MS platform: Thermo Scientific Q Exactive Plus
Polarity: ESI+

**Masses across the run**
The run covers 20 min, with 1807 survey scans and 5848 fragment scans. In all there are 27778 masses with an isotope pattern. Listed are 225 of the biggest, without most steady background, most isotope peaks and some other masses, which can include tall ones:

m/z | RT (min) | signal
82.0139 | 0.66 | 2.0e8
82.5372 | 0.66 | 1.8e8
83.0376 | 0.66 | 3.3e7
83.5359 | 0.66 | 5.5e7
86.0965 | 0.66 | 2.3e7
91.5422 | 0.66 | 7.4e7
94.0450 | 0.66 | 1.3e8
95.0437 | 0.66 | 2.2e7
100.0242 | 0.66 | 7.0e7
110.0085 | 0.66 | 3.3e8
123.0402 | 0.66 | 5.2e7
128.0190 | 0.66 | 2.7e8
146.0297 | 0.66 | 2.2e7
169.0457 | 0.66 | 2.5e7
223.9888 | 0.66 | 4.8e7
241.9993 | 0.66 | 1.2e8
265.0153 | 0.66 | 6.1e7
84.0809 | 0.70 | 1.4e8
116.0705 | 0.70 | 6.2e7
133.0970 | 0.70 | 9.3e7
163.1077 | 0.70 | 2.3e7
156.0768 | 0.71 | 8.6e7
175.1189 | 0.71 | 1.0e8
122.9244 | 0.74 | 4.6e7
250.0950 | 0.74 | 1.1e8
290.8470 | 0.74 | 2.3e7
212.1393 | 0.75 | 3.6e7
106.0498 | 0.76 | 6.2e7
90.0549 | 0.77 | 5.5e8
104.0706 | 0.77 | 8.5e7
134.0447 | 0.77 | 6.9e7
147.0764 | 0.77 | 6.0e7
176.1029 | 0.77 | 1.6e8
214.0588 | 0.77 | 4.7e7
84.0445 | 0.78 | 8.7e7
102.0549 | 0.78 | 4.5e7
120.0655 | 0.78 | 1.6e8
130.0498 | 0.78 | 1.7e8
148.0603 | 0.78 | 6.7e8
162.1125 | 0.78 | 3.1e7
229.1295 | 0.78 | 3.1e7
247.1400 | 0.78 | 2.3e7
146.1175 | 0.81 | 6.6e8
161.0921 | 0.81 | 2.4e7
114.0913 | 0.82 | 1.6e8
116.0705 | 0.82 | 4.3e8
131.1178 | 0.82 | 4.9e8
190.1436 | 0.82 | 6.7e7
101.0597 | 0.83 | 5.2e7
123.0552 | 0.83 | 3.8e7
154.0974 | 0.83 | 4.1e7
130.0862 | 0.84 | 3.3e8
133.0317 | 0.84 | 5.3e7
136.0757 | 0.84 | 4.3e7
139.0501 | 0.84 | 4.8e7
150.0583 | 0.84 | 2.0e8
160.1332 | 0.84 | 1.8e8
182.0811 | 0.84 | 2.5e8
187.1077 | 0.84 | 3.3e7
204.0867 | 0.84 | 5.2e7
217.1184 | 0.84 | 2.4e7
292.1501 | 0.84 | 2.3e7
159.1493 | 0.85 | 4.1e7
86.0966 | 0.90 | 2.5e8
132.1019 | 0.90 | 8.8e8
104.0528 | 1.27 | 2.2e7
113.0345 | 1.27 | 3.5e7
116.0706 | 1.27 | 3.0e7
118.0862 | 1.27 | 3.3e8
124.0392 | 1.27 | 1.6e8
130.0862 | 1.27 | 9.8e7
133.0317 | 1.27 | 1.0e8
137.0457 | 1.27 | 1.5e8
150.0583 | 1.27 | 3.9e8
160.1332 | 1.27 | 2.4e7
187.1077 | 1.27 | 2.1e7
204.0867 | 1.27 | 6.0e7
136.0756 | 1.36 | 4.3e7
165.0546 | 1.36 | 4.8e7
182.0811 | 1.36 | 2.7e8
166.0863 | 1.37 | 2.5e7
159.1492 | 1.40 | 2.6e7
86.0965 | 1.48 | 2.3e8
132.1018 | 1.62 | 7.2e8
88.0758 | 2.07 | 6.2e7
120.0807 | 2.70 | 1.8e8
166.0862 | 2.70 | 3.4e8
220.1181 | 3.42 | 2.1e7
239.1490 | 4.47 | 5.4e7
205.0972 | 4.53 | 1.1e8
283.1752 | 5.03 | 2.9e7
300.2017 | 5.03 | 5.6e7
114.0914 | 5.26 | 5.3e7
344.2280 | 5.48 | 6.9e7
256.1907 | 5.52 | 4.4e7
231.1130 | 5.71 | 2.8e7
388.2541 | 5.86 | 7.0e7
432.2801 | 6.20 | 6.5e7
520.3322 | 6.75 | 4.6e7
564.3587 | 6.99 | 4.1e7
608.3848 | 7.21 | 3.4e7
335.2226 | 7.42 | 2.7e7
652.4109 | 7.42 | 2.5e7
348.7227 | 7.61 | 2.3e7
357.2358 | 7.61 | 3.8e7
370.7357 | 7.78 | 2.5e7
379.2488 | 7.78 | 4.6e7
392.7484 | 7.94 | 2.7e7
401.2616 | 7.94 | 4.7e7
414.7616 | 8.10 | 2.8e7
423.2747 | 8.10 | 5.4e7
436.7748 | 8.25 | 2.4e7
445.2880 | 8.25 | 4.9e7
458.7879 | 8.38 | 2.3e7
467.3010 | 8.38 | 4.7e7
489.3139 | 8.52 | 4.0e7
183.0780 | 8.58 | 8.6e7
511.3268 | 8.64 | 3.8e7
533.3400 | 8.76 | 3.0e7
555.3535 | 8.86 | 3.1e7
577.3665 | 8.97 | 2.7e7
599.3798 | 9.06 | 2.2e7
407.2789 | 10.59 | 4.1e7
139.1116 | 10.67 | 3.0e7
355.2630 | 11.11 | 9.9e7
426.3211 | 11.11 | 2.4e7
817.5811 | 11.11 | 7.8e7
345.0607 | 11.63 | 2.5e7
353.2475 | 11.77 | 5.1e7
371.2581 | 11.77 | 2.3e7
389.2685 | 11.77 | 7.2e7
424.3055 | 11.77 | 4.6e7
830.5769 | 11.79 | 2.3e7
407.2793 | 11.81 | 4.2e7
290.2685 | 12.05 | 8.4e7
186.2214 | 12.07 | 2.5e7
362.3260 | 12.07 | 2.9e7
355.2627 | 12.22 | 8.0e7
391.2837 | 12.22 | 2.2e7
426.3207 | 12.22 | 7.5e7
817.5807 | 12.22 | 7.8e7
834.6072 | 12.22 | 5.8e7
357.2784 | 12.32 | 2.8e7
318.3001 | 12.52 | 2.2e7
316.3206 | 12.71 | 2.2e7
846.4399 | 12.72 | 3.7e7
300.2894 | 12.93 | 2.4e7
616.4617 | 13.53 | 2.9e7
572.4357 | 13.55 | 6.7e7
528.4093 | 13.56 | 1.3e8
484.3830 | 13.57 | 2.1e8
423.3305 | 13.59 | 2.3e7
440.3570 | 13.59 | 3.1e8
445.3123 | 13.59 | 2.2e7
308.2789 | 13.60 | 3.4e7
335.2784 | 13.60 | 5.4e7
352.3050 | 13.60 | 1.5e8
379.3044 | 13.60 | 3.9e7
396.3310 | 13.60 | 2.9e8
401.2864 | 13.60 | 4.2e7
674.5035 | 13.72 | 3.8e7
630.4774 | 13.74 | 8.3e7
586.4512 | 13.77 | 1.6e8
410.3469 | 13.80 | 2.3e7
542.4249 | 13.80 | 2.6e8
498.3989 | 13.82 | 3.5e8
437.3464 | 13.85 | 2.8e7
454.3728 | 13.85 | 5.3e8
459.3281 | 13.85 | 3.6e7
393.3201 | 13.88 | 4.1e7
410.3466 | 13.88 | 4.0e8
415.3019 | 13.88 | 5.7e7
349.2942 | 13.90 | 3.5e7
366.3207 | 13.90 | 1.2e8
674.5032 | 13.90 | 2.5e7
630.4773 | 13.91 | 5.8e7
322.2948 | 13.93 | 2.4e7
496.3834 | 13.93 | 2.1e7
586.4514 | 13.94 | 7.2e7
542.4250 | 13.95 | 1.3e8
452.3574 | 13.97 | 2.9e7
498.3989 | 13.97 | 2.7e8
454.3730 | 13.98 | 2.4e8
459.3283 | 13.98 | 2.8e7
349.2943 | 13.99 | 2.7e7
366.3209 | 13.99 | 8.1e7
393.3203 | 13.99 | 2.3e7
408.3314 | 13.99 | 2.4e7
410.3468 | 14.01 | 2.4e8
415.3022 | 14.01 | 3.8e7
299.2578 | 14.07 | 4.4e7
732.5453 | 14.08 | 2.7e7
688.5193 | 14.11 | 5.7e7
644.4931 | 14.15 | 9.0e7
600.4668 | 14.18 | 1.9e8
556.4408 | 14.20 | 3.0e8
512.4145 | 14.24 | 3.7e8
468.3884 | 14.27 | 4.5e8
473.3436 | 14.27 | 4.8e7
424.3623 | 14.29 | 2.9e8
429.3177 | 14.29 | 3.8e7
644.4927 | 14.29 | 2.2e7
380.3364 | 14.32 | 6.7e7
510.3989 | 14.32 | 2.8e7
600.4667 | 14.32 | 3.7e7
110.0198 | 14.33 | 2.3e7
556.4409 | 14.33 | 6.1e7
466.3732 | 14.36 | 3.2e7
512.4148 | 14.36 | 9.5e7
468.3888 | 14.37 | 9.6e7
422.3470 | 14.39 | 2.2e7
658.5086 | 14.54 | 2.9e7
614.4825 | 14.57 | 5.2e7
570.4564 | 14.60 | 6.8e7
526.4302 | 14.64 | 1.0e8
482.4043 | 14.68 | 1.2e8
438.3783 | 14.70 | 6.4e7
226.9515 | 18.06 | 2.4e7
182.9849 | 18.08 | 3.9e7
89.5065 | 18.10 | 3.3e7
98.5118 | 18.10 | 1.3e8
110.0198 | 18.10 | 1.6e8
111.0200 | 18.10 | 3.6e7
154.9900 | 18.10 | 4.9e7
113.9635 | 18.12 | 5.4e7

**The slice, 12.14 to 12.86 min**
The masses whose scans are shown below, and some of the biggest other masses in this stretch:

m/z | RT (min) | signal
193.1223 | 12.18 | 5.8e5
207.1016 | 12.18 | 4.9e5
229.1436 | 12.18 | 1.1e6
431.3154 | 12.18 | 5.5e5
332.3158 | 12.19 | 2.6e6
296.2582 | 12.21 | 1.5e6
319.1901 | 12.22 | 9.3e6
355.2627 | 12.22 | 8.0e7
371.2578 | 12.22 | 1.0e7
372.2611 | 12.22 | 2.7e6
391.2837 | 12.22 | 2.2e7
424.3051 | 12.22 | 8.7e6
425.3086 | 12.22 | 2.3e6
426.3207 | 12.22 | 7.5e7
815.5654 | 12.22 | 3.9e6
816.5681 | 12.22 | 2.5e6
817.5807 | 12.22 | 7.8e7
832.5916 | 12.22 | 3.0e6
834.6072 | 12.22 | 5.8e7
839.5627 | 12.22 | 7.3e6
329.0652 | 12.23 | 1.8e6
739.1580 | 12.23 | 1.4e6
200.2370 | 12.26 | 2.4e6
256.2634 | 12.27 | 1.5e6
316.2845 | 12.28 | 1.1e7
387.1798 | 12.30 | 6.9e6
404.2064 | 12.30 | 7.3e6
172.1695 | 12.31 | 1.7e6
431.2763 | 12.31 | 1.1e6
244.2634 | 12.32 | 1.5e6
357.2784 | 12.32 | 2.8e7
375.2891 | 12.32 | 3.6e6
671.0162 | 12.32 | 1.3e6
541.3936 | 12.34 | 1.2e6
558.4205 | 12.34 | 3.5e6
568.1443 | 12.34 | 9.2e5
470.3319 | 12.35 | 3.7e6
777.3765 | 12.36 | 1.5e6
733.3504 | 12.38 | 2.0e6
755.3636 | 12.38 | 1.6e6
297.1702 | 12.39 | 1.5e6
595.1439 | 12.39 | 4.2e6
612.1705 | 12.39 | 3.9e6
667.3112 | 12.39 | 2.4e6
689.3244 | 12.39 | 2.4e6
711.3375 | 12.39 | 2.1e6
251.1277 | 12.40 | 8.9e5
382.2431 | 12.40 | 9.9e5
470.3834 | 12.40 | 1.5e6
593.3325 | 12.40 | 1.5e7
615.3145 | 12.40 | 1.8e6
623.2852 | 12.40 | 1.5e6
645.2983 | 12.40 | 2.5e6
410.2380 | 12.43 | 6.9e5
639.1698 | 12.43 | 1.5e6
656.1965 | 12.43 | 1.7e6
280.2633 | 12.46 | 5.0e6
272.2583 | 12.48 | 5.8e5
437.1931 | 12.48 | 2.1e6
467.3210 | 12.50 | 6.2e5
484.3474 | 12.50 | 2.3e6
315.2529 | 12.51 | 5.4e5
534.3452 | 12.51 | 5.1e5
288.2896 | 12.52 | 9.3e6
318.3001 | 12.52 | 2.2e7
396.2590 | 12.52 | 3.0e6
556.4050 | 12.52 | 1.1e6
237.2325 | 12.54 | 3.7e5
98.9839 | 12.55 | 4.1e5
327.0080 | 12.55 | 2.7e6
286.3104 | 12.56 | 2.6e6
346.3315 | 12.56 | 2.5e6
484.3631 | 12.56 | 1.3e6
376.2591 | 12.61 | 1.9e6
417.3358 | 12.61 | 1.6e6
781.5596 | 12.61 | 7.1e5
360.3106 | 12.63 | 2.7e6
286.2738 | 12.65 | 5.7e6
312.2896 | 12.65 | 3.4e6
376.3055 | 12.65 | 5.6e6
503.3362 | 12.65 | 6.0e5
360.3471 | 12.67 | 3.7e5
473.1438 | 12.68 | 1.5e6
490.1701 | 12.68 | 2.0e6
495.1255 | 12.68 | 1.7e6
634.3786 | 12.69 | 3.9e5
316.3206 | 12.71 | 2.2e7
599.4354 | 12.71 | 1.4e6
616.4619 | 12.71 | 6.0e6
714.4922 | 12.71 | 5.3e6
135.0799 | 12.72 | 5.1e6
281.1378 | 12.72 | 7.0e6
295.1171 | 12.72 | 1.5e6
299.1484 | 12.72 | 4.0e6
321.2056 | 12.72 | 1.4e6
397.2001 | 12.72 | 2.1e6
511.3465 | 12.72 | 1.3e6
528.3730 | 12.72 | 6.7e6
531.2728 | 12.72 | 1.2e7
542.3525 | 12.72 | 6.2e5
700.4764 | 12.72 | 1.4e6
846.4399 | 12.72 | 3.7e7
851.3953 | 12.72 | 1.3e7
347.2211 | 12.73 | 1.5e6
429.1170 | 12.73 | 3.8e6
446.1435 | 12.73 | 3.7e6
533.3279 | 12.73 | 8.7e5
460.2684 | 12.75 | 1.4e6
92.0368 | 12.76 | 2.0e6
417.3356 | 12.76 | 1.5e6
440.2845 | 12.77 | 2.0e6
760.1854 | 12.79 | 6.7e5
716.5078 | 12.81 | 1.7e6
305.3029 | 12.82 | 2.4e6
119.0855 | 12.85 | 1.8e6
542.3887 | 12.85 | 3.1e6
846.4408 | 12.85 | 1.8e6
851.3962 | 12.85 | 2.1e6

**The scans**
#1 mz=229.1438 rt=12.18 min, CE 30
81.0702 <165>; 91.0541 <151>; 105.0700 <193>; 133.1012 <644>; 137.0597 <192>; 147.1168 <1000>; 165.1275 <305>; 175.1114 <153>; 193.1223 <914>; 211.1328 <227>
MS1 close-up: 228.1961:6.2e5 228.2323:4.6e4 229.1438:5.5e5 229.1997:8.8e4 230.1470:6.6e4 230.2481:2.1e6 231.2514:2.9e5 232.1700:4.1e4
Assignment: Probably FA 12:2;O2, C12H20O4, as [M+H]+.
Assigned peaks:
  211.1328: C12H19O3+ (loss of H2O)
  193.1223: C12H17O2+ (loss of 2 H2O)
  175.1114: C12H15O+ (loss of 3 H2O)
  165.1275: C11H17O+ (loss of CH2O2 + H2O)
  147.1168: C11H15+
  105.0700: C8H9+
  91.0541: C7H7+
  81.0702: C6H9+ (loss of C6H12O4)

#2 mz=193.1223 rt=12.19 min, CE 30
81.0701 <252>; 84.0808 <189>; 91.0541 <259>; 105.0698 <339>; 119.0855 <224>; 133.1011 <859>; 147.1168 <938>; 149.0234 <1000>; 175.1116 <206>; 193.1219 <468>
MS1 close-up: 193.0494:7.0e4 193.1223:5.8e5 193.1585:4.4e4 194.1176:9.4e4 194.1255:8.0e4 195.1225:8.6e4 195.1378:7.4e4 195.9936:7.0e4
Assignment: Elutes with scan 1, and the two masses fit one molecule, C12H20O4, as [M+H]+ there and [M+H-2H2O]+ here. From this scan alone: Losses from the precursor: H2O to 175.1116, CH2O2 to 147.1168. Small ions: 147.1168 C11H15+, 119.0855 C9H11+, 105.0698 C8H9+, 91.0541 C7H7+, 84.0808 C5H10N+, 81.0701 C6H9+. Possible markers: 91.0541 (benzyl or tropylium), 84.0808 (lysine or pipecolate immonium).

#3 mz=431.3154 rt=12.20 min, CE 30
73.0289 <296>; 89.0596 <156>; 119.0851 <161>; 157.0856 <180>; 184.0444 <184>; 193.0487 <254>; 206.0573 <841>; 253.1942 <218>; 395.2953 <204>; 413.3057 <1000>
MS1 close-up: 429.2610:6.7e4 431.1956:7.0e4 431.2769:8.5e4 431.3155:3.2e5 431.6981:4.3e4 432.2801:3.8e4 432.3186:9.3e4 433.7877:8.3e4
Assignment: The ion is C27H43O4+. Class: Steroids and steroid derivatives.
Assigned peaks:
  413.3057: C27H41O3+ (loss of H2O)
  395.2953: C27H39O2+ (loss of 2 H2O)
  253.1942: C19H25+ (loss of C8H18O4)
  206.0573: C11H10O4+•
  193.0487: C10H9O4+
  157.0856: C8H13O3+
  119.0851: C9H11+
  73.0289: C3H5O2+

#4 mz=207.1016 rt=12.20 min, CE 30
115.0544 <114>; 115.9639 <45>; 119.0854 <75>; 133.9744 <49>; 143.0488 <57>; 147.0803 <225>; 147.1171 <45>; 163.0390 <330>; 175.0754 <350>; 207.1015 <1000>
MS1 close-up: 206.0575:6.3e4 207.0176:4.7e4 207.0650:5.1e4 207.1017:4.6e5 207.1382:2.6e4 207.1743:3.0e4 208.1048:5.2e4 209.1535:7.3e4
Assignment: The ion is C12H15O3+.
Assigned peaks:
  207.1015: C12H15O3+ precursor
  175.0754: C11H11O2+ (loss of CH4O)
  163.0390: C9H7O3+ (loss of C3H8)
  147.0803: C10H11O+ (loss of C2H4O2)
  143.0488: C10H7O+
  119.0854: C9H11+ (loss of C3H4O3)
  115.0544: C9H7+ (loss of C3H8O3)

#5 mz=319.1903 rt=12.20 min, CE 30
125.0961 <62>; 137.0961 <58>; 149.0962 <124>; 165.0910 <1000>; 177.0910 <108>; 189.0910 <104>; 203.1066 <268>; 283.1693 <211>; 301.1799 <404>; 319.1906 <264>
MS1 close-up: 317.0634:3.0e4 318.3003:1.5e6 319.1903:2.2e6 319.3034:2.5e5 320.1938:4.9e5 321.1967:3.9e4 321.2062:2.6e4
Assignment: The ion is C19H27O4+.
Assigned peaks:
  319.1906: C19H27O4+ precursor
  301.1799: C19H25O3+ (loss of H2O)
  283.1693: C19H23O2+ (loss of 2 H2O)
  203.1066: C13H15O2+ (loss of C6H12O2)
  189.0910: C12H13O2+ (loss of C7H14O2)
  177.0910: C11H13O2+ (loss of C8H14O2)
  165.0910: C10H13O2+ (loss of C9H14O2)
  149.0962: C10H13O+ (loss of C9H14O3)
  137.0961: C9H13O+ (loss of C10H14O3)
  125.0961: C8H13O+ (loss of C11H14O3)

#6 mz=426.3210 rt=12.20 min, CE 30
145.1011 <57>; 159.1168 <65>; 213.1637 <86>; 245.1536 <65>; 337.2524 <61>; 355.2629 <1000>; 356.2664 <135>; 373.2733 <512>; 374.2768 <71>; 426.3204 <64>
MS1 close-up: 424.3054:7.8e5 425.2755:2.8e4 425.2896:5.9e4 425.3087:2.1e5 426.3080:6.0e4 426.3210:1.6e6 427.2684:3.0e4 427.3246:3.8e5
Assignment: cholic acid, C24H40O5, [M+NH4]+, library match (level 2). SMILES CC(CCC(=O)O)C1CCC2C3C(O)CC4CC(O)CCC4(C)C3CC(O)C12C. (Steroids and steroid derivatives).
Assigned peaks:
  426.3204: C24H44NO5+ precursor
  373.2733: C24H37O3+ (loss of 2 H2O + NH3)
  355.2629: C24H35O2+
  337.2524: C24H33O+
  213.1637: C16H21+
  159.1168: C12H15+
  145.1011: C11H13+

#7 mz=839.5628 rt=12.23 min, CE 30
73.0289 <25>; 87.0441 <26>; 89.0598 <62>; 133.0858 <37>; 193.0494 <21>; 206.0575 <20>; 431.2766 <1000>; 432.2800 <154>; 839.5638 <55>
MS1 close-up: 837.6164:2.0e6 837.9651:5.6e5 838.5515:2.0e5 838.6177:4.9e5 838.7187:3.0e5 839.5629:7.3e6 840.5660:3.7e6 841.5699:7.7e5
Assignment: Elutes with scan 6, and together they fit one molecule, C24H40O5, as [M+NH4]+ there and [2M+Na]+ here. So this ion is probably C48H80NaO10+.
Assigned peaks:
  839.5638: C48H80NaO10+ precursor
  431.2766: C24H40NaO5+

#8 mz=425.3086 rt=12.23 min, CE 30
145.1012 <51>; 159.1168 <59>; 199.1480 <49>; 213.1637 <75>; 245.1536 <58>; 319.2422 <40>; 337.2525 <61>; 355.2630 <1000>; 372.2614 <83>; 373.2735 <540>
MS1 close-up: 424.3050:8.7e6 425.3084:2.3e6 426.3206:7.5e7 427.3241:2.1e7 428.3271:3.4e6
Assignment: The ion is C24H42NO5+. What was isolated is the M+1 isotope of that ion.

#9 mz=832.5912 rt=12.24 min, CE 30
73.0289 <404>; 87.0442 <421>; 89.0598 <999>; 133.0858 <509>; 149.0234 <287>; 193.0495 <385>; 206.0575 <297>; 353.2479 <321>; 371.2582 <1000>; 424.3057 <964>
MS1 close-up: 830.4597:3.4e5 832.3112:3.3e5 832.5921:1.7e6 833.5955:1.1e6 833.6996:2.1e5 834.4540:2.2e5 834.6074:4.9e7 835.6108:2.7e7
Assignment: Small ions: 89.0598 C4H9O2+, 87.0442 C4H7O2+, 73.0289 C3H5O2+. Possible markers: 89.0598 (polyethylene glycol unit).

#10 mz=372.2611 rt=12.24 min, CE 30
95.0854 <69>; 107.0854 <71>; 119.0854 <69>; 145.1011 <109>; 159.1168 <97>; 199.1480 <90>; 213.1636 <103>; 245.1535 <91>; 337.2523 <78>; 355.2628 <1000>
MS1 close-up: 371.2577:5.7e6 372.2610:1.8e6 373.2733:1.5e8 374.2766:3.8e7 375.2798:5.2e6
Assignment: Small ions: 159.1168 C12H15+, 145.1011 C11H13+, 119.0854 C9H11+, 107.0854 C8H11+, 95.0854 C7H11+.

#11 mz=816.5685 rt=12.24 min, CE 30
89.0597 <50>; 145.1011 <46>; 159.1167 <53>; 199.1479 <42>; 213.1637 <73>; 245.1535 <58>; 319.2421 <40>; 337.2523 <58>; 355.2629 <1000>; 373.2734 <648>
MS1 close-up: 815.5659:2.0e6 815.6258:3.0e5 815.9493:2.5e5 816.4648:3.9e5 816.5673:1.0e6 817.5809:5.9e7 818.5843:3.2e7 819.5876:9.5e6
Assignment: Ion formula probably C40H82NO15+. This spectrum alone may not be enough to confirm it. The spectrum may be mixed.
Ranked candidates for C40H78O15 [M+NH4]+:
  CCCCCCCC(=O)OCCOCCOCCOCCOCCOCCOCCOCCOCCOCCOCCOCCOC(=O)CCCCCCC 0.27
  CCCCCCCCCC(=O)OCCOCCOCCOCCOCCOCCOCCOCCOCCOCCOCCOCCOC(=O)CCCCC 0.07
  CCCCC(CC)C(=O)OCCOCCOCCOCCOCCOCCOCCOCCOCCOCCOCCOCCOC(=O)C(CC)CCCC 0.07
  CCCCCCCC(=O)OCCOCCOCCOCCOCCOCCOCCOCCOCCOCCOCCOCCOC(=O)C(CC)CCCC 0.06
  other 0.53
Assigned peaks:
  373.2734: C24H37O3+
  355.2629: C24H35O2+
  337.2523: C24H33O+
  319.2421: C24H31+
  245.1535: C16H21O2+
  213.1637: C16H21+
  199.1479: C15H19+
  159.1167: C12H15+
  145.1011: C11H13+
  89.0597: C4H9O2+

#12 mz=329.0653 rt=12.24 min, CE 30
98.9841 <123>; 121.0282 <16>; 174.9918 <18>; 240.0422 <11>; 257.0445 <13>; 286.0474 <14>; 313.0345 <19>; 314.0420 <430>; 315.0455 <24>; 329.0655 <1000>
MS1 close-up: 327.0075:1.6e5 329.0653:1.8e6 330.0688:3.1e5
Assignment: Ion C17H13O7+, likely [M+H]+ of C17H12O7; structure open. Class: Flavonoids.
Ranked candidates for C17H12O7 [M+H]+:
  COc1c(-c2ccc(O)cc2)oc2cc3c(c(O)c2c1=O)OCO3 (in silico) 0.15
  COc1c2c(cc3oc(-c4ccc(O)cc4)c(O)c(=O)c13)OCO2 (in silico) 0.04
  other 0.81
Assigned peaks:
  329.0655: C17H13O7+ precursor
  314.0420: C16H10O7+•
  313.0345: C16H9O7+ (loss of CH4)

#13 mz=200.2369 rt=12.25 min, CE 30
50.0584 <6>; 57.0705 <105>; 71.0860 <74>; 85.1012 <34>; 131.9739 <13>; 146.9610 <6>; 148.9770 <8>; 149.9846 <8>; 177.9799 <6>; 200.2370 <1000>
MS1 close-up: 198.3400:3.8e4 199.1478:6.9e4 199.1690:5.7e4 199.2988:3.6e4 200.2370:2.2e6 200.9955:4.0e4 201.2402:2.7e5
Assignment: The ion is C13H30N+. Class: Organonitrogen compounds.
Assigned peaks:
  200.2370: C13H30N+ precursor
  85.1012: C6H13+ (loss of C7H17N)
  71.0860: C5H11+ (loss of C8H19N)
  57.0705: C4H9+ (loss of C9H21N)

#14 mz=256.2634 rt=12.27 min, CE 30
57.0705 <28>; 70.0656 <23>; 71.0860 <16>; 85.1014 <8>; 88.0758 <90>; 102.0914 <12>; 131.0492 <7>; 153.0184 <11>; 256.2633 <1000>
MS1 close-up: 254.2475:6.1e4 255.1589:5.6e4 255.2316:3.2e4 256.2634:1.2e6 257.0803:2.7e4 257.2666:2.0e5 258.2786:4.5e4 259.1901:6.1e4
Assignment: Level 3: C16H33NO | [M+H]+ | 4-Dodecylmorpholine or isomer | CCCCCCCCCCCCN1CCOCC1 Branching and double-bond position are not determined by this spectrum.
Assigned peaks:
  256.2633: C16H34NO+ precursor
  102.0914: C5H12NO+ (loss of C11H22)
  88.0758: C4H10NO+ (loss of C12H24)
  71.0860: C5H11+ (loss of C11H23NO)
  70.0656: C4H8N+ (loss of C12H26O)
  57.0705: C4H9+ (loss of C12H25NO)

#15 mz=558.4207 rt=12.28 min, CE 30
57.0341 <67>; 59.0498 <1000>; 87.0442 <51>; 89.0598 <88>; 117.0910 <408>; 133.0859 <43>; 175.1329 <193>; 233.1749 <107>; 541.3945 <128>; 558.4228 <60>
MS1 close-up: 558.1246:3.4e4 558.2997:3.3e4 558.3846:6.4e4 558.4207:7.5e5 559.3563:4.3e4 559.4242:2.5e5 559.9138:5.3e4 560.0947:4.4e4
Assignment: Best structure, with high confidence: PPG (9), CC(O)COC(C)COC(C)COC(C)COC(C)COC(C)COC(C)COC(C)COC(C)CO (C27H56O10, [M+NH4]+). Class: Organooxygen compounds.
Ranked candidates for C27H56O10 [M+NH4]+:
  PPG (9), CC(O)COC(C)COC(C)COC(C)COC(C)COC(C)COC(C)COC(C)COC(C)CO 0.93
  other 0.07
Assigned peaks:
  558.4228: C27H60NO10+ precursor
  541.3945: C27H57O10+ (loss of NH3)
  233.1749: C12H25O4+
  175.1329: C9H19O3+
  117.0910: C6H13O2+
  89.0598: C4H9O2+ from *COC(C)CO
  87.0442: C4H7O2+
  59.0498: C3H7O+
  57.0341: C3H5O+

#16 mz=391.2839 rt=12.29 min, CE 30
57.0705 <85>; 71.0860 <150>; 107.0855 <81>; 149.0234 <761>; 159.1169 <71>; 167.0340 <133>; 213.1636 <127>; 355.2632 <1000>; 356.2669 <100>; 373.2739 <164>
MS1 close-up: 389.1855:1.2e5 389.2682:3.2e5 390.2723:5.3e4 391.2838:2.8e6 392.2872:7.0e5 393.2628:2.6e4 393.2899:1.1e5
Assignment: Comes out with scan 6, and the two masses fit one molecule, C24H40O5, as [M+NH4]+ there and [M+H-H2O]+ here. So this ion is probably C24H39O4+.
Assigned peaks:
  373.2739: C24H37O3+ (loss of H2O)
  355.2632: C24H35O2+ (loss of 2 H2O)
  213.1636: C16H21+ (loss of C8H18O4)
  167.0340: C8H7O4+
  159.1169: C12H15+
  149.0234: C8H5O3+
  107.0855: C8H11+
  71.0860: C5H11+
  57.0705: C4H9+

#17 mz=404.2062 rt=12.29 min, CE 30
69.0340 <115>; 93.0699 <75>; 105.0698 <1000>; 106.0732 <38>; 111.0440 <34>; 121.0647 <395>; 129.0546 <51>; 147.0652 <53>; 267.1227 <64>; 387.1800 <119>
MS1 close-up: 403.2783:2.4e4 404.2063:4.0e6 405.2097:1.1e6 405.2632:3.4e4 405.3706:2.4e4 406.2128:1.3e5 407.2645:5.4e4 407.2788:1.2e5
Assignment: Ion C22H30NO6+, likely [M+NH4]+ of C22H26O6; structure open.
Ranked candidates for C22H26O6 [M+NH4]+:
  Cc1ccc(C2OC3COC(c4ccc(C)cc4)OC3C(C(O)CO)O2)cc1 0.47
  Cc1ccc(C2OCC(C(O)C(O)C3COC(c4ccc(C)cc4)O3)O2)cc1 0.09
  Cc1ccccc1C1OC2COC(c3ccccc3C)OC2C(C(O)CO)O1 0.04
  Cc1ccc(C2OCC(C3OC(c4ccc(C)cc4)OC3C(O)CO)O2)cc1 0.03
  other 0.37
Assigned peaks:
  387.1800: C22H27O6+ (loss of NH3)
  267.1227: C14H19O5+ (loss of C8H11NO)
  147.0652: C6H11O4+
  129.0546: C6H9O3+
  121.0647: C8H9O+
  105.0698: C8H9+
  93.0699: C7H9+
  69.0340: C4H5O+

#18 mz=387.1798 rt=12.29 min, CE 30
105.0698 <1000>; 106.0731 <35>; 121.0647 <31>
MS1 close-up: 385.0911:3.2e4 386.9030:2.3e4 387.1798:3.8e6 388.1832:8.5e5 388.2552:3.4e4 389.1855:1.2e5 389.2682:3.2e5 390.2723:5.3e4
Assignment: Elutes with scan 17, and the two masses fit one molecule, C22H26O6, as [M+NH4]+ there and [M+H]+ here. [M+H]+ of C22H26O6; best candidate, uncertain: Cc1ccc(C2OC3COC(c4ccc(C)cc4)OC3C(C(O)CO)O2)cc1.
Ranked candidates for C22H26O6 [M+H]+:
  Cc1ccc(C2OC3COC(c4ccc(C)cc4)OC3C(C(O)CO)O2)cc1 0.51
  Cc1ccc(C2OCC(C3OC(c4ccc(C)cc4)OC3C(O)CO)O2)cc1 0.05
  Cc1ccc(C2OCC(C(O)C(O)C3COC(c4ccc(C)cc4)O3)O2)cc1 0.04
  other 0.40
Assigned peaks:
  105.0698: C8H9+

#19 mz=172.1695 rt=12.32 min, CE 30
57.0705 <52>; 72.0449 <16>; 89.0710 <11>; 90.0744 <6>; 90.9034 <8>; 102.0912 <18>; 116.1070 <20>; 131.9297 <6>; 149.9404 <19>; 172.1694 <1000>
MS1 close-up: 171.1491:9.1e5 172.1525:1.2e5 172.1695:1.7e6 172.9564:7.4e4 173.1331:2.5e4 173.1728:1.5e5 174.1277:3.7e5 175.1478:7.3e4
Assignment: Ion C10H22NO+, likely [M+H]+ of C10H21NO; structure open.
Ranked candidates for C10H21NO [M+H]+:
  N,N-Dimethyloctanamide, CCCCCCCC(=O)N(C)C 0.18
  other 0.82
Assigned peaks:
  172.1694: C10H22NO+ precursor
  116.1070: C6H14NO+ (loss of C4H8)
  102.0912: C5H12NO+ (loss of C5H10)
  72.0449: C3H6NO+ (loss of C7H16)
  57.0705: C4H9+ (loss of C6H13NO)

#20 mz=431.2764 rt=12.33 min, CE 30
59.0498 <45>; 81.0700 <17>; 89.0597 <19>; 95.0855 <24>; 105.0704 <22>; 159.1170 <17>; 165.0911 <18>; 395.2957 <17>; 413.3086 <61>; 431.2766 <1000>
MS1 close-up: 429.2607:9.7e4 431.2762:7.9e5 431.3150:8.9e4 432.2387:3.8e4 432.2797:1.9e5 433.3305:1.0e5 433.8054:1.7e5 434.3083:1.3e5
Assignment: Ion formula probably C24H40NaO5+.
Assigned peaks:
  431.2766: C24H40NaO5+ precursor
  165.0911: C10H13O2+
  159.1170: C12H15+
  105.0704: C8H9+
  95.0855: C7H11+
  81.0700: C6H9+
  59.0498: C3H7O+

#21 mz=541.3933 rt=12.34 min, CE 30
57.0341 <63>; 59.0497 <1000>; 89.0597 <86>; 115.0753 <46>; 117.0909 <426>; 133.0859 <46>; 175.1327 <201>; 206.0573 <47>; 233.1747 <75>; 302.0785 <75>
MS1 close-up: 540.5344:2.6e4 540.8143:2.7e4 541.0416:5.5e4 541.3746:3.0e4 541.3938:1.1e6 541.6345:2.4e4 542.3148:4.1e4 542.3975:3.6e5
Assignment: Elutes with scan 15, and together they fit one molecule, C27H56O10, as [M+NH4]+ there and [M+H]+ here. Level 2: PPG (9) | C27H56O10 | [M+H]+ | CC(O)COC(C)COC(C)COC(C)COC(C)COC(C)COC(C)COC(C)COC(C)CO. Class: Organooxygen compounds.
Assigned peaks:
  233.1747: C12H25O4+
  175.1327: C9H19O3+
  117.0909: C6H13O2+
  115.0753: C6H11O2+
  59.0497: C3H7O+
  57.0341: C3H5O+

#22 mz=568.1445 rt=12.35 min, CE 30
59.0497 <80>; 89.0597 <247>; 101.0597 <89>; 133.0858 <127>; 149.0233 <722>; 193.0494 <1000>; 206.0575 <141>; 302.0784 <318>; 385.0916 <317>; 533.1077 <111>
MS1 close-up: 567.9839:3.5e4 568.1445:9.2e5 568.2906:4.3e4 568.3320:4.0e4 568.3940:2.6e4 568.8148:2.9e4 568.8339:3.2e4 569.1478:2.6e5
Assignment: Ion C28H26NO12+, likely [M+NH4]+ of C28H22O12; structure open. Class: Carboxylic acids and derivatives.
Ranked candidates for C28H22O12 [M+NH4]+:
  O=C(O)c1ccc(C(=O)OCCOC(=O)c2ccc(C(=O)OCCOC(=O)c3ccc(C(=O)O)cc3)cc2)cc1 0.35
  O=C(O)c1ccccc1C(=O)OCCOC(=O)c1ccccc1C(=O)OCCOC(=O)c1ccccc1C(=O)O (in silico) 0.04
  other 0.61
Assigned peaks:
  533.1077: C28H21O11+ (loss of H2O + NH3)
  385.0916: C20H17O8+ (loss of C8H9NO4)
  302.0784: C16H14O6+•
  206.0575: C11H10O4+•
  193.0494: C10H9O4+
  149.0233: C8H5O3+
  101.0597: C5H9O2+
  89.0597: C4H9O2+
  59.0497: C3H7O+

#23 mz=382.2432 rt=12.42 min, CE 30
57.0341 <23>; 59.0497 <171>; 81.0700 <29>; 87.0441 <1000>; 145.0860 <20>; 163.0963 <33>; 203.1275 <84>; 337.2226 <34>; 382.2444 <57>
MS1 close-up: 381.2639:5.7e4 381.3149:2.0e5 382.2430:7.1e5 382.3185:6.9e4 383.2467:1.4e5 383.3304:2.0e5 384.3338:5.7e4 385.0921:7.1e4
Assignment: The ion is C17H36NO8+.
Assigned peaks:
  382.2444: C17H36NO8+ precursor
  203.1275: C10H19O4+ (loss of C7H17NO4)
  87.0441: C4H7O2+
  59.0497: C3H7O+

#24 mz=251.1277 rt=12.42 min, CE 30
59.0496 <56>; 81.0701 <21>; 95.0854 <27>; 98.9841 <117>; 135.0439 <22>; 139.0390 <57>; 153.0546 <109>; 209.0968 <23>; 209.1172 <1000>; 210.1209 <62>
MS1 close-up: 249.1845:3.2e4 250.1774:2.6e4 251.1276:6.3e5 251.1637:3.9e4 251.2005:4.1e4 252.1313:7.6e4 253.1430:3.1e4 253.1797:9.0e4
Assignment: The ion is C14H19O4+.
Ranked candidates:
  CCCCCc1oc(CCC(=O)O)c(C(=O)O)c1C as [M+H-H2O]+ 0.12
  (7-methoxy-2,2-dimethyl-3,4-dihydrochromen-6-yl) acetate, COc1cc2c(cc1OC(C)=O)CCC(C)(C)O2 as [M+H]+ 0.10
  other 0.78
Assigned peaks:
  209.1172: C12H17O3+ (loss of C2H2O)
  153.0546: C8H9O3+ (loss of C6H10O)
  139.0390: C7H7O3+ (loss of C7H12O)
  59.0496: C3H7O+ (loss of C11H12O3)

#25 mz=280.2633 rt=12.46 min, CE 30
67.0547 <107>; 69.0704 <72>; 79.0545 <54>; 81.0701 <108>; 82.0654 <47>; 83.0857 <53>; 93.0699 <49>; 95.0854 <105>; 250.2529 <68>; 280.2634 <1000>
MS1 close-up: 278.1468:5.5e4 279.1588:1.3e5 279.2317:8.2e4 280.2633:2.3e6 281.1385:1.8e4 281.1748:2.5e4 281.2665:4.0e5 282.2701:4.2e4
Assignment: The ion is C18H34NO+.
Assigned peaks:
  280.2634: C18H34NO+ precursor
  250.2529: C17H32N+ (loss of CH2O)
  95.0854: C7H11+ (loss of C11H23NO)
  93.0699: C7H9+ (loss of C11H25NO)
  83.0857: C6H11+ (loss of C12H23NO)
  82.0654: C5H8N+ (loss of C13H26O)
  81.0701: C6H9+ (loss of C12H25NO)
  79.0545: C6H7+
  69.0704: C5H9+
  67.0547: C5H7+

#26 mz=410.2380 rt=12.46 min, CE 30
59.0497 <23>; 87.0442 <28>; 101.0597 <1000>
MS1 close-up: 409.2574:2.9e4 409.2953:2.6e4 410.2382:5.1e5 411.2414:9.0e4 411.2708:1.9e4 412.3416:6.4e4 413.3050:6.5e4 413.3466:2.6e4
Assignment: Tentative formulas, best first: C18H36NO9+, score 0.85. If right, neutral C18H32O9, [M+NH4]+. Small ions: 101.0597 C5H9O2+.

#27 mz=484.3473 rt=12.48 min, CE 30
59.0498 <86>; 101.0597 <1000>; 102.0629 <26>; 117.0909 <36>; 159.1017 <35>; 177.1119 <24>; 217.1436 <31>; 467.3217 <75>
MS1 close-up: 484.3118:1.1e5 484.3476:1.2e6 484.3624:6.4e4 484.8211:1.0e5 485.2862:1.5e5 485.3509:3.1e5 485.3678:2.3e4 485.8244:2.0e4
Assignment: Ion C23H50NO9+, likely [M+NH4]+ of C23H46O9; structure open.
Ranked candidates for C23H46O9 [M+NH4]+:
  CC(=O)OC(C)COC(C)COC(C)COC(C)COC(C)COC(C)COC(C)CO (in silico) 0.10
  CC(=O)OCC(C)OCC(C)OCC(C)OCC(C)OCC(C)OCC(C)OCC(C)O (in silico) 0.09
  other 0.81
Assigned peaks:
  467.3217: C23H47O9+ (loss of NH3)
  101.0597: C5H9O2+
  59.0498: C3H7O+

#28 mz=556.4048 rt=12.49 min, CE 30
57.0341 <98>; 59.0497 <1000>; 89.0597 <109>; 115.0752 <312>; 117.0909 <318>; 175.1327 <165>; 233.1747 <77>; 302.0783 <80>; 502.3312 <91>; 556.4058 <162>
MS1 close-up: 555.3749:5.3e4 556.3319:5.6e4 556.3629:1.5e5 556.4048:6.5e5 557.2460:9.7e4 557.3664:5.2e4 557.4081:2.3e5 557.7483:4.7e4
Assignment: Ion C27H58NO10+, likely [M+NH4]+ of C27H54O10; structure open. Class: Organooxygen compounds.
Ranked candidates for C27H54O10 [M+NH4]+:
  CC(O)COC(C)COC(C)COC(C)COC(C)COC(C)COC(C)COC(C)COCC1CO1 (in silico) 0.11
  CC(CO)OCC(C)OCC(C)OCC(C)OCC(C)OCC(C)OCC(C)OCC(C)OCC1CO1 (in silico) 0.03
  other 0.86
Assigned peaks:
  556.4058: C27H58NO10+ precursor
  233.1747: C12H25O4+
  175.1327: C9H19O3+
  117.0909: C6H13O2+
  115.0752: C6H11O2+
  89.0597: C4H9O2+
  59.0497: C3H7O+
  57.0341: C3H5O+

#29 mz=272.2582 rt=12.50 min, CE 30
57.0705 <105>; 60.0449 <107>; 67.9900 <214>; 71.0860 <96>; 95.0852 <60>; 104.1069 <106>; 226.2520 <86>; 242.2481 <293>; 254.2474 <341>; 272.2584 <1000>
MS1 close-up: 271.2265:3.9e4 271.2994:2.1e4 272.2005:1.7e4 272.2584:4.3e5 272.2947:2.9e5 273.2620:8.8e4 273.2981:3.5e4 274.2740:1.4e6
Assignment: The ion is C16H34NO2+.
Assigned peaks:
  272.2584: C16H34NO2+ precursor
  254.2474: C16H32NO+ (loss of H2O)
  242.2481: C15H32NO+ (loss of CH2O)
  226.2520: C15H32N+ (loss of CH2O2)
  104.1069: C5H14NO+ (loss of C11H20O)
  95.0852: C7H11+
  71.0860: C5H11+
  60.0449: C2H6NO+
  57.0705: C4H9+

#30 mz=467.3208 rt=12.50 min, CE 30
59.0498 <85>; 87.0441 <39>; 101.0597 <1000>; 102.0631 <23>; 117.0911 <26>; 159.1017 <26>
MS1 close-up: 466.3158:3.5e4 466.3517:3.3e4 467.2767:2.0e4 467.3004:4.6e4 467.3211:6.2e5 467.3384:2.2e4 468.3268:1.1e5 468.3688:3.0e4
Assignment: Comes out with scan 27, and the two masses fit one molecule, C23H46O9, as [M+NH4]+ there and [M+H]+ here. That would make the ion C23H47O9+.
Assigned peaks:
  159.1017: C8H15O3+
  117.0911: C6H13O2+
  101.0597: C5H9O2+
  59.0498: C3H7O+

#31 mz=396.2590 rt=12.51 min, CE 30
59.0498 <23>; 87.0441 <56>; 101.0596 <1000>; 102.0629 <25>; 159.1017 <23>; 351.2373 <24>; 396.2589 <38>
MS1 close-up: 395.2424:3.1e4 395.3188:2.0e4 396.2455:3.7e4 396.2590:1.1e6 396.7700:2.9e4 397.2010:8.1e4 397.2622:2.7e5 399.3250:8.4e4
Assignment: Ion C18H38NO8+, likely [M+NH4]+ of C18H34O8; structure open. A better scan would help confirm this.
Assigned peaks:
  396.2589: C18H38NO8+ precursor
  101.0596: C5H9O2+
  87.0441: C4H7O2+

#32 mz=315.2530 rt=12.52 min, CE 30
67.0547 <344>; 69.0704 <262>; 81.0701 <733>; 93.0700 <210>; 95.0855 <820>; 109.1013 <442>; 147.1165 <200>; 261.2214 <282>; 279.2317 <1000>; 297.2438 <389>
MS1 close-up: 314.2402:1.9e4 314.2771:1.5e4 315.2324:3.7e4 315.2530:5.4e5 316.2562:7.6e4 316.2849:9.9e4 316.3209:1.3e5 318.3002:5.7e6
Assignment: The ion is C18H35O4+.
Assigned peaks:
  297.2438: C18H33O3+ (loss of H2O)
  279.2317: C18H31O2+ (loss of 2 H2O)
  261.2214: C18H29O+ (loss of 3 H2O)
  147.1165: C11H15+
  109.1013: C8H13+
  95.0855: C7H11+
  93.0700: C7H9+
  81.0701: C6H9+
  69.0704: C5H9+
  67.0547: C5H7+

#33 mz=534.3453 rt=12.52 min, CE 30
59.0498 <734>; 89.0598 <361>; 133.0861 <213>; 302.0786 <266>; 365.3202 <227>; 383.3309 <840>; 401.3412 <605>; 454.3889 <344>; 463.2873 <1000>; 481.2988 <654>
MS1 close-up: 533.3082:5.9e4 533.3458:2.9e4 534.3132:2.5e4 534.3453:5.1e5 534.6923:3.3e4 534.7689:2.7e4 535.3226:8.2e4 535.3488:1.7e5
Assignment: The ion is C27H52NO7S+. Class: Steroids and steroid derivatives.
Assigned peaks:
  481.2988: C27H45O5S+ (loss of 2 H2O + NH3)
  463.2873: C27H43O4S+
  454.3889: C27H52NO4+ (loss of SO3)
  59.0498: C3H7O+

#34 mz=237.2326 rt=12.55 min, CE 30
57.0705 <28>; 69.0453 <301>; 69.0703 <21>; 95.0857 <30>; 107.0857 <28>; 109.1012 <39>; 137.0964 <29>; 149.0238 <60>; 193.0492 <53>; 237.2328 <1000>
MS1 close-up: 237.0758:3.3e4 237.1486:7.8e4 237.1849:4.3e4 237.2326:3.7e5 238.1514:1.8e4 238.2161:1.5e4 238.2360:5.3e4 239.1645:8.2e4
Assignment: Ion C15H29N2+, likely [M+H]+ of C15H28N2; structure open.
Ranked candidates for C15H28N2 [M+H]+:
  1-dodecylimidazole, CCCCCCCCCCCCn1ccnc1 0.44
  other 0.56
Assigned peaks:
  237.2328: C15H29N2+ precursor
  109.1012: C8H13+ (loss of C7H16N2)
  107.0857: C8H11+ (loss of C7H18N2)
  95.0857: C7H11+ (loss of C8H18N2)
  69.0703: C5H9+ (loss of C10H20N2)
  69.0453: C3H5N2+ (loss of C12H24)
  57.0705: C4H9+ (loss of C11H20N2)

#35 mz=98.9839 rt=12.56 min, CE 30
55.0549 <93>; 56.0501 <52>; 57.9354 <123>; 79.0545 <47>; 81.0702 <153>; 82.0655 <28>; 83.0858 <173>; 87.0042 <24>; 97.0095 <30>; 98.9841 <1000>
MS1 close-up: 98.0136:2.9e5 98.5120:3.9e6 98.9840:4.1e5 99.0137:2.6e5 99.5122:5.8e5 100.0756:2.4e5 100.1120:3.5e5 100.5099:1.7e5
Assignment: No annotation. The spectrum may be mixed.

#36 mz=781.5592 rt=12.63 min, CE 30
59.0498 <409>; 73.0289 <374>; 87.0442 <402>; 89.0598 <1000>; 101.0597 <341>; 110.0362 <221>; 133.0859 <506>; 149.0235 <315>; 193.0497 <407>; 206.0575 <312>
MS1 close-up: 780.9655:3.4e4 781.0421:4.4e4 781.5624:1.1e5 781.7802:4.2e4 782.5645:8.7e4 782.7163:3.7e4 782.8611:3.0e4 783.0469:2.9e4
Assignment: The ion is C48H77O8+. A better scan would help confirm this. The spectrum may be mixed.
Assigned peaks:
  206.0575: C11H10O4+•
  193.0497: C10H9O4+
  149.0235: C8H5O3+
  110.0362: C6H6O2+•
  101.0597: C5H9O2+
  87.0442: C4H7O2+
  73.0289: C3H5O2+
  59.0498: C3H7O+

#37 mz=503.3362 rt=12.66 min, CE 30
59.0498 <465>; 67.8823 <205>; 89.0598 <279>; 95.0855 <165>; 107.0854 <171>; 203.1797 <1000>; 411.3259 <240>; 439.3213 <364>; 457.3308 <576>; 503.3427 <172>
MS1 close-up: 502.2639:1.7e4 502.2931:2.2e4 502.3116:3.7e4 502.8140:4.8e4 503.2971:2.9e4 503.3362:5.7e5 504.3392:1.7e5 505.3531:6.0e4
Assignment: [M+H]+ of C30H46O6; best candidate, uncertain: Medicagenic acid, CC1(C)CCC2(C(=O)O)CCC3(C)C(=CCC4C5(C)CC(O)C(O)C(C)(C(=O)O)C5CCC43C)C2C1.
Ranked candidates for C30H46O6 [M+H]+:
  Medicagenic acid, CC1(C)CCC2(C(=O)O)CCC3(C)C(=CCC4C5(C)CC(O)C(O)C(C)(C(=O)O)C5CCC43C)C2C1 0.66
  other 0.34
Assigned peaks:
  503.3427: C30H47O6+ precursor
  457.3308: C29H45O4+ (loss of CH2O2)
  439.3213: C29H43O3+ (loss of CH2O2 + H2O)
  411.3259: C28H43O2+ (loss of C2H4O4)
  203.1797: C15H23+
  107.0854: C8H11+
  95.0855: C7H11+
  59.0498: C3H7O+

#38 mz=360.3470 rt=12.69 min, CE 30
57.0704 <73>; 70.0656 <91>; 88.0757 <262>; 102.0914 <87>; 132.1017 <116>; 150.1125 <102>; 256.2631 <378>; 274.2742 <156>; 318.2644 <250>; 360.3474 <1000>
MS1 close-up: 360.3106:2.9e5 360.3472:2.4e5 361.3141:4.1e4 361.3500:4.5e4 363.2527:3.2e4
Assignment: Ion formula probably C21H46NO3+. The spectrum may be mixed.
Assigned peaks:
  360.3474: C21H46NO3+ precursor
  274.2742: C16H36NO2+ (loss of C5H10O)
  256.2631: C16H34NO+ (loss of C5H12O2)
  150.1125: C6H16NO3+
  132.1017: C6H14NO2+
  102.0914: C5H12NO+
  88.0757: C4H10NO+
  70.0656: C4H8N+
  57.0704: C4H9+

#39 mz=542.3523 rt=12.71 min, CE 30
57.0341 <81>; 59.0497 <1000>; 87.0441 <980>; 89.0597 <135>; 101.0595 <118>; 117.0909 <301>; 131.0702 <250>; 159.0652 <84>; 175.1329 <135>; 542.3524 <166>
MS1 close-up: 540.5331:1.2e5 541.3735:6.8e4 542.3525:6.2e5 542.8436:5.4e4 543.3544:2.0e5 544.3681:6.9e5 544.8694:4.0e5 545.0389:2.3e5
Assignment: Tentative formulas, best first: C25H52NO11+, score 0.40; C29H52NO6S+, score 0.28. Small ions: 131.0702 C6H11O3+, 117.0909 C6H13O2+, 89.0597 C4H9O2+, 87.0441 C4H7O2+, 59.0497 C3H7O+, 57.0341 C3H5O+.

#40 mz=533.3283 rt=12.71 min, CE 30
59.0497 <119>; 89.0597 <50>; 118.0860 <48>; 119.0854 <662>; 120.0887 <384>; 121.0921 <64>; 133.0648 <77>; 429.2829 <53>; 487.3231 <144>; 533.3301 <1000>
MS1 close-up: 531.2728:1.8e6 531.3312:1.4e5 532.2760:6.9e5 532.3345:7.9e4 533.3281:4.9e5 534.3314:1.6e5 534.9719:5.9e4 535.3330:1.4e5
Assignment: Ion C25H50NaO10+, likely [M+Na]+ of C25H50O10; structure open. Another ion of the same compound would help confirm this.
Assigned peaks:
  533.3301: C25H50NaO10+ precursor
  487.3231: C24H48NaO8+ (loss of CH2O2)
  133.0648: C9H9O+
  119.0854: C9H11+
  89.0597: C4H9O2+
  59.0497: C3H7O+

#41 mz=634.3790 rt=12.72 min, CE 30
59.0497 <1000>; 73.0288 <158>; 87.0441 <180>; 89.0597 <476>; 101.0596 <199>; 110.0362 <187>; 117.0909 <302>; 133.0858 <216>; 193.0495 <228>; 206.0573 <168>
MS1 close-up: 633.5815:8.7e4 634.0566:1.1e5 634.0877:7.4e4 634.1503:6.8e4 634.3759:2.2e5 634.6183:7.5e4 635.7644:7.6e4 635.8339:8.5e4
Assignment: Ion formula probably C31H56NO12+. This spectrum alone may not be enough to confirm it. The spectrum may be mixed.
Assigned peaks:
  206.0573: C11H10O4+•
  193.0495: C10H9O4+
  117.0909: C6H13O2+
  110.0362: C6H6O2+•
  101.0596: C5H9O2+
  89.0597: C4H9O2+
  87.0441: C4H7O2+
  73.0288: C3H5O2+
  59.0497: C3H7O+

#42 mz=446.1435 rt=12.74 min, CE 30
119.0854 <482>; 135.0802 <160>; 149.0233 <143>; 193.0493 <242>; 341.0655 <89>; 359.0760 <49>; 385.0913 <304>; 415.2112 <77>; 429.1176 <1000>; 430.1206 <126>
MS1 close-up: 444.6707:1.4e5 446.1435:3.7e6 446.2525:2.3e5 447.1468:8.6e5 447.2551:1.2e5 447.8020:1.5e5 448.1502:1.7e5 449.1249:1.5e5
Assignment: Ion formula probably C22H24NO9+. Another ion of the same compound would help confirm this.
Assigned peaks:
  429.1176: C22H21O9+ (loss of NH3)
  385.0913: C20H17O8+ (loss of C2H7NO)
  359.0760: C18H15O8+ (loss of C4H9NO)
  341.0655: C18H13O7+ (loss of C4H11NO2)
  193.0493: C10H9O4+
  149.0233: C8H5O3+
  135.0802: C9H11O+
  119.0854: C9H11+

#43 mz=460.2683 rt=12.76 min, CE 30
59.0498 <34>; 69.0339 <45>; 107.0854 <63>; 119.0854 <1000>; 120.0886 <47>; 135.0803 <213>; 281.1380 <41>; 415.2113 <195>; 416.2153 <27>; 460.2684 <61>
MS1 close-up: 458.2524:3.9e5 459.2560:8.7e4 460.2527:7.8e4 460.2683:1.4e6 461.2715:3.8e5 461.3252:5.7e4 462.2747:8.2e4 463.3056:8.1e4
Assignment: Tentative formulas, best first: C26H38NO6+, score 0.51. Assuming C26H38NO6+: fragments: 415.2113 C24H31O6+, 281.1380 C15H21O5+, 135.0803 C9H11O+, 119.0854 C9H11+, 107.0854 C8H11+, 69.0339 C4H5O+. Losses from the precursor: C2H7N to 415.2113.

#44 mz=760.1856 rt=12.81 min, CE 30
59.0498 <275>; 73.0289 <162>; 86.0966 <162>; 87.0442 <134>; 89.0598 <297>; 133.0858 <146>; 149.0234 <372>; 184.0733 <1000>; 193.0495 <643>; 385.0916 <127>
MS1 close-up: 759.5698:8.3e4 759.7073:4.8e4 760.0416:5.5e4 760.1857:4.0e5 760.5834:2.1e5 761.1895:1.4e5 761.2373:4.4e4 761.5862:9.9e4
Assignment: Small ions: 89.0598 C4H9O2+, 87.0442 C4H7O2+, 86.0966 C5H12N+, 73.0289 C3H5O2+, 59.0498 C3H7O+. Possible markers: 89.0598 (polyethylene glycol unit). The spectrum may be mixed.

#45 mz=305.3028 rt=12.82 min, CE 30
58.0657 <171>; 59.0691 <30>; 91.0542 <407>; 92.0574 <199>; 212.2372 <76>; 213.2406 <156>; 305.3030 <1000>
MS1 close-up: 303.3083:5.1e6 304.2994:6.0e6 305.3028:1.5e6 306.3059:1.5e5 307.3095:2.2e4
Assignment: Likely Benzododecinium, CCCCCCCCCCCC[N+](C)(C)Cc1ccccc1 or a close isomer (C21H38N, [M]+). Class: Benzene and substituted derivatives. What was isolated is the M+1 isotope of that ion.

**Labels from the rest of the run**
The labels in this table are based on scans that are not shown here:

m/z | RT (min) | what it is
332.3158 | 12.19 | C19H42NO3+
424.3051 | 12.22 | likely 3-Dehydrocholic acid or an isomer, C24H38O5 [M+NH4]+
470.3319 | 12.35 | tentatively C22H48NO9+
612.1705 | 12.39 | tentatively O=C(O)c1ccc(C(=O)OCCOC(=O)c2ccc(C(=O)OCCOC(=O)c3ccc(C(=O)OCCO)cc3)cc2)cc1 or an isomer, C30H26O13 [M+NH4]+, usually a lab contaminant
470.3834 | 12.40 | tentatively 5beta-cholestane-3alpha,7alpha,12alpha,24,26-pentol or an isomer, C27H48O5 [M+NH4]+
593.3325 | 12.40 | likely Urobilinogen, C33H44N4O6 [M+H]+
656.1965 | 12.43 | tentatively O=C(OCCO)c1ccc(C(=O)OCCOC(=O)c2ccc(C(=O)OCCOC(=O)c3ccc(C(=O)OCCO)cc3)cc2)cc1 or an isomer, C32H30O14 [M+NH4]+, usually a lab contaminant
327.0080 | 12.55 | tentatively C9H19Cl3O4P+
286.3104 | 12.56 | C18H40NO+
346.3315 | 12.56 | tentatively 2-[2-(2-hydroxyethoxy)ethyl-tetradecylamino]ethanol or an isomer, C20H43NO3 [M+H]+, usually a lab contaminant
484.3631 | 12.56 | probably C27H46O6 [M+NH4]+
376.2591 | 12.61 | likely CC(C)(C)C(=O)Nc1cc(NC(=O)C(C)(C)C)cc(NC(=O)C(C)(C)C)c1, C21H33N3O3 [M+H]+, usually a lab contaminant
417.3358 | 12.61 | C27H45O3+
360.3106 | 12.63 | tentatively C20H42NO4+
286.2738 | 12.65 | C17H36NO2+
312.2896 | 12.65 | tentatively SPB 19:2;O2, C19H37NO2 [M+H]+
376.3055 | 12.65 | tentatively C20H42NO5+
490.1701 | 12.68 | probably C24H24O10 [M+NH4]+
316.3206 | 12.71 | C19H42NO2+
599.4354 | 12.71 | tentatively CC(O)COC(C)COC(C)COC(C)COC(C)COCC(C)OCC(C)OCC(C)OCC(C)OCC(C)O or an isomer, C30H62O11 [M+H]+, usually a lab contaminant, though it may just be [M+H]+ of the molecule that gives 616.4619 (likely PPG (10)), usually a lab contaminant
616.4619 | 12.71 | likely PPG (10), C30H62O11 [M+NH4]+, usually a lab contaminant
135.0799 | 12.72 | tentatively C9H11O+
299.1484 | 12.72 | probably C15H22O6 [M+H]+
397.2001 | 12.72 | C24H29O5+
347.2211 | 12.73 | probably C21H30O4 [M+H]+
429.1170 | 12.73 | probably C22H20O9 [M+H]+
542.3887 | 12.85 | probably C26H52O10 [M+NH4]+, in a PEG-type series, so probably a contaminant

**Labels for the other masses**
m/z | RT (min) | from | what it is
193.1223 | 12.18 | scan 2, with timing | probably [M+H-2H2O]+ of the molecule that gives 229.1436 (likely FA 12:2;O2)
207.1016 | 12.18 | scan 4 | C12H15O3+
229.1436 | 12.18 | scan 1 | likely FA 12:2;O2, C12H20O4 [M+H]+
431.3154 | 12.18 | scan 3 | C27H43O4+
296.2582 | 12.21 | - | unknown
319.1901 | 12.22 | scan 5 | C19H27O4+
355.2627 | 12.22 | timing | probably an in-source fragment of the molecule that gives 426.3207 (putatively cholic acid)
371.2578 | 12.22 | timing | probably [M+H-2H2O]+ of the molecule that gives 424.3051 (likely 3-Dehydrocholic acid or an isomer)
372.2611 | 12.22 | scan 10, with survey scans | probably an isotope peak of 371.2578
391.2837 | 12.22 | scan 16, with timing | probably [M+H-H2O]+ of the molecule that gives 426.3207 (putatively cholic acid)
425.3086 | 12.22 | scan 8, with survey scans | probably an isotope peak of 424.3051
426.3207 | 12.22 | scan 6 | putatively cholic acid, C24H40O5 [M+NH4]+
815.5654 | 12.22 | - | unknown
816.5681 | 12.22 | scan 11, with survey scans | probably an isotope peak of 815.5654, and not the ion that its scan alone suggests
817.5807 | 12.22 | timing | probably [2M+H]+ of the molecule that gives 426.3207 (putatively cholic acid)
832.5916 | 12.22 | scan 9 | unknown
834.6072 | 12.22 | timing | probably [2M+NH4]+ of the molecule that gives 426.3207 (putatively cholic acid)
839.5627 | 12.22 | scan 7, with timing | probably [2M+Na]+ of the molecule that gives 426.3207 (putatively cholic acid)
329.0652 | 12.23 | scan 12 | probably C17H12O7 [M+H]+
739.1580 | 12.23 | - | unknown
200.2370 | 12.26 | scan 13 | C13H30N+
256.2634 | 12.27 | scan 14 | tentatively 4-Dodecylmorpholine or an isomer, C16H33NO [M+H]+, usually a lab contaminant
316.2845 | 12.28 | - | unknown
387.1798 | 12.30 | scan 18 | tentatively Cc1ccc(C2OC3COC(c4ccc(C)cc4)OC3C(C(O)CO)O2)cc1, C22H26O6 [M+H]+
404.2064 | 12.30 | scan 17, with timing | probably [M+NH4]+ of the molecule that gives 387.1798 (C22H26O6)
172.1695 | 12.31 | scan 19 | probably C10H21NO [M+H]+
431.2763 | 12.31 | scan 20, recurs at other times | tentatively C24H40NaO5+ (perhaps background, or a peak's tail)
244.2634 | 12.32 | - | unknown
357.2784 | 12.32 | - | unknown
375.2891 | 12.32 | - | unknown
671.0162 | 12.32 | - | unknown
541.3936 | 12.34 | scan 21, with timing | probably [M+H]+ of the molecule that gives 558.4205 (PPG (9)), usually a lab contaminant
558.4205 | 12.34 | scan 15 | PPG (9), C27H56O10 [M+NH4]+, usually a lab contaminant
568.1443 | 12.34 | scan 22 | probably C28H22O12 [M+NH4]+
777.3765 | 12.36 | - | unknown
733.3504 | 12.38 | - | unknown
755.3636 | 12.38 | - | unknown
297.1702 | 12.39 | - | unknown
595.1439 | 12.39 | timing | probably [M+H]+ of the molecule that gives 612.1705 (C30H26O13), usually a lab contaminant
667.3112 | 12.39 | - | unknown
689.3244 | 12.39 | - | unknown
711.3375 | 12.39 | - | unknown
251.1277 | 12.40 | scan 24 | C14H19O4+
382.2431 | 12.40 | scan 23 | C17H36NO8+
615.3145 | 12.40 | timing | probably [M+Na]+ of the molecule that gives 593.3325 (likely Urobilinogen)
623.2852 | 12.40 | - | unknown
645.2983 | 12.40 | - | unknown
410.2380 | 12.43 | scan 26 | unknown
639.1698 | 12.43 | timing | probably [M+H]+ of the molecule that gives 656.1965 (C32H30O14), usually a lab contaminant
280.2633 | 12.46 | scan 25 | C18H34NO+
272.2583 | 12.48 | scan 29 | C16H34NO2+
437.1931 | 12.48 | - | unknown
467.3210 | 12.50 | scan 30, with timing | probably [M+H]+ of the molecule that gives 484.3474 (C23H46O9)
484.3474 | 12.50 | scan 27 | probably C23H46O9 [M+NH4]+
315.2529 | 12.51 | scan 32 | C18H35O4+
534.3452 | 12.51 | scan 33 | C27H52NO7S+
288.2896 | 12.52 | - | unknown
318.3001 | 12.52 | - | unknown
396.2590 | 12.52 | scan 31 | probably C18H34O8 [M+NH4]+
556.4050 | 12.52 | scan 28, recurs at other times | probably C27H54O10 [M+NH4]+ (perhaps background, or a peak's tail)
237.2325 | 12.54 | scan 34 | probably C15H28N2 [M+H]+
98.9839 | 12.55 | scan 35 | unknown
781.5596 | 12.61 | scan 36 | probably C48H77O8+ (the spectrum may be mixed)
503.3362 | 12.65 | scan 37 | tentatively Medicagenic acid, C30H46O6 [M+H]+
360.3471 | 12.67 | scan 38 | tentatively C21H46NO3+ (the spectrum may be mixed)
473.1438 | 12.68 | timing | probably [M+H]+ of the molecule that gives 490.1701 (C24H24O10)
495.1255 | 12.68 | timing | probably [M+Na]+ of the molecule that gives 490.1701 (C24H24O10)
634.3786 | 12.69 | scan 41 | tentatively C31H56NO12+ (the spectrum may be mixed)
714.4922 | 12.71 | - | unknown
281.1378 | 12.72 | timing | probably [M+H-H2O]+ of the molecule that gives 299.1484 (C15H22O6)
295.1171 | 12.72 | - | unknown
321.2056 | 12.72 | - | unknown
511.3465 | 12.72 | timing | probably [M+H]+ of the molecule that gives 533.3279 (C25H50O10)
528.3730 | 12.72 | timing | probably [M+NH4]+ of the molecule that gives 533.3279 (C25H50O10)
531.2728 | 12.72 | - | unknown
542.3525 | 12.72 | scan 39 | unknown
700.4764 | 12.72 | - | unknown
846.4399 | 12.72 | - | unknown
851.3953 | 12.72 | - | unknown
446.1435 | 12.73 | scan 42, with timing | probably [M+NH4]+ of the molecule that gives 429.1170 (C22H20O9)
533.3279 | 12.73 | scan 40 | probably C25H50O10 [M+Na]+
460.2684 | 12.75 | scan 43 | unknown
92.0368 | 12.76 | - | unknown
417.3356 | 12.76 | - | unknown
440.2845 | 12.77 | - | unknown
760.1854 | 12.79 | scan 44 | unknown
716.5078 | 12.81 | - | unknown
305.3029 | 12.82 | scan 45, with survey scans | probably an isotope peak of 302.3049
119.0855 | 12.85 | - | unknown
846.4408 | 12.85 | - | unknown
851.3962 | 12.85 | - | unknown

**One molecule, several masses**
- At 12.18 min, 2 masses probably come from one molecule, likely FA 12:2;O2 (C12H20O4): 229.1436 [M+H]+ and 193.1223 [M+H-2H2O]+.
- At 12.22 min, 6 masses probably come from one molecule, putatively cholic acid (C24H40O5): 426.3207 [M+NH4]+, 391.2837 [M+H-H2O]+, 817.5807 [2M+H]+, 839.5627 [2M+Na]+, 834.6072 [2M+NH4]+ and 355.2627 fragment.
- At 12.22 min, 2 masses probably come from one molecule, likely 3-Dehydrocholic acid or an isomer (C24H38O5): 424.3051 [M+NH4]+ and 371.2578 [M+H-2H2O]+.
- At 12.30 min, 2 masses probably come from one molecule, tentatively Cc1ccc(C2OC3COC(c4ccc(C)cc4)OC3C(C(O)CO)O2)cc1 (C22H26O6): 387.1798 [M+H]+ and 404.2064 [M+NH4]+.
- At 12.34 min, 2 masses probably come from one molecule, PPG (9) (C27H56O10), usually a lab contaminant: 558.4205 [M+NH4]+ and 541.3936 [M+H]+.
- At 12.39 min, 2 masses probably come from one molecule, tentatively O=C(O)c1ccc(C(=O)OCCOC(=O)c2ccc(C(=O)OCCOC(=O)c3ccc(C(=O)OCCO)cc3)cc2)cc1 or an isomer (C30H26O13), usually a lab contaminant: 612.1705 [M+NH4]+ and 595.1439 [M+H]+.
- At 12.40 min, 2 masses probably come from one molecule, likely Urobilinogen (C33H44N4O6): 593.3325 [M+H]+ and 615.3145 [M+Na]+.
- At 12.43 min, 2 masses probably come from one molecule, tentatively O=C(OCCO)c1ccc(C(=O)OCCOC(=O)c2ccc(C(=O)OCCOC(=O)c3ccc(C(=O)OCCO)cc3)cc2)cc1 or an isomer (C32H30O14), usually a lab contaminant: 656.1965 [M+NH4]+ and 639.1698 [M+H]+.
- At 12.50 min, 2 masses probably come from one molecule, C23H46O9: 484.3474 [M+NH4]+ and 467.3210 [M+H]+.
- At 12.68 min, 3 masses probably come from one molecule, C24H24O10: 490.1701 [M+NH4]+, 473.1438 [M+H]+ and 495.1255 [M+Na]+.
- At 12.72 min, 2 masses probably come from one molecule, C15H22O6: 299.1484 [M+H]+ and 281.1378 [M+H-H2O]+.
- At 12.73 min, 3 masses probably come from one molecule, C25H50O10: 533.3279 [M+Na]+, 511.3465 [M+H]+ and 528.3730 [M+NH4]+.
- At 12.73 min, 2 masses probably come from one molecule, C22H20O9: 429.1170 [M+H]+ and 446.1435 [M+NH4]+.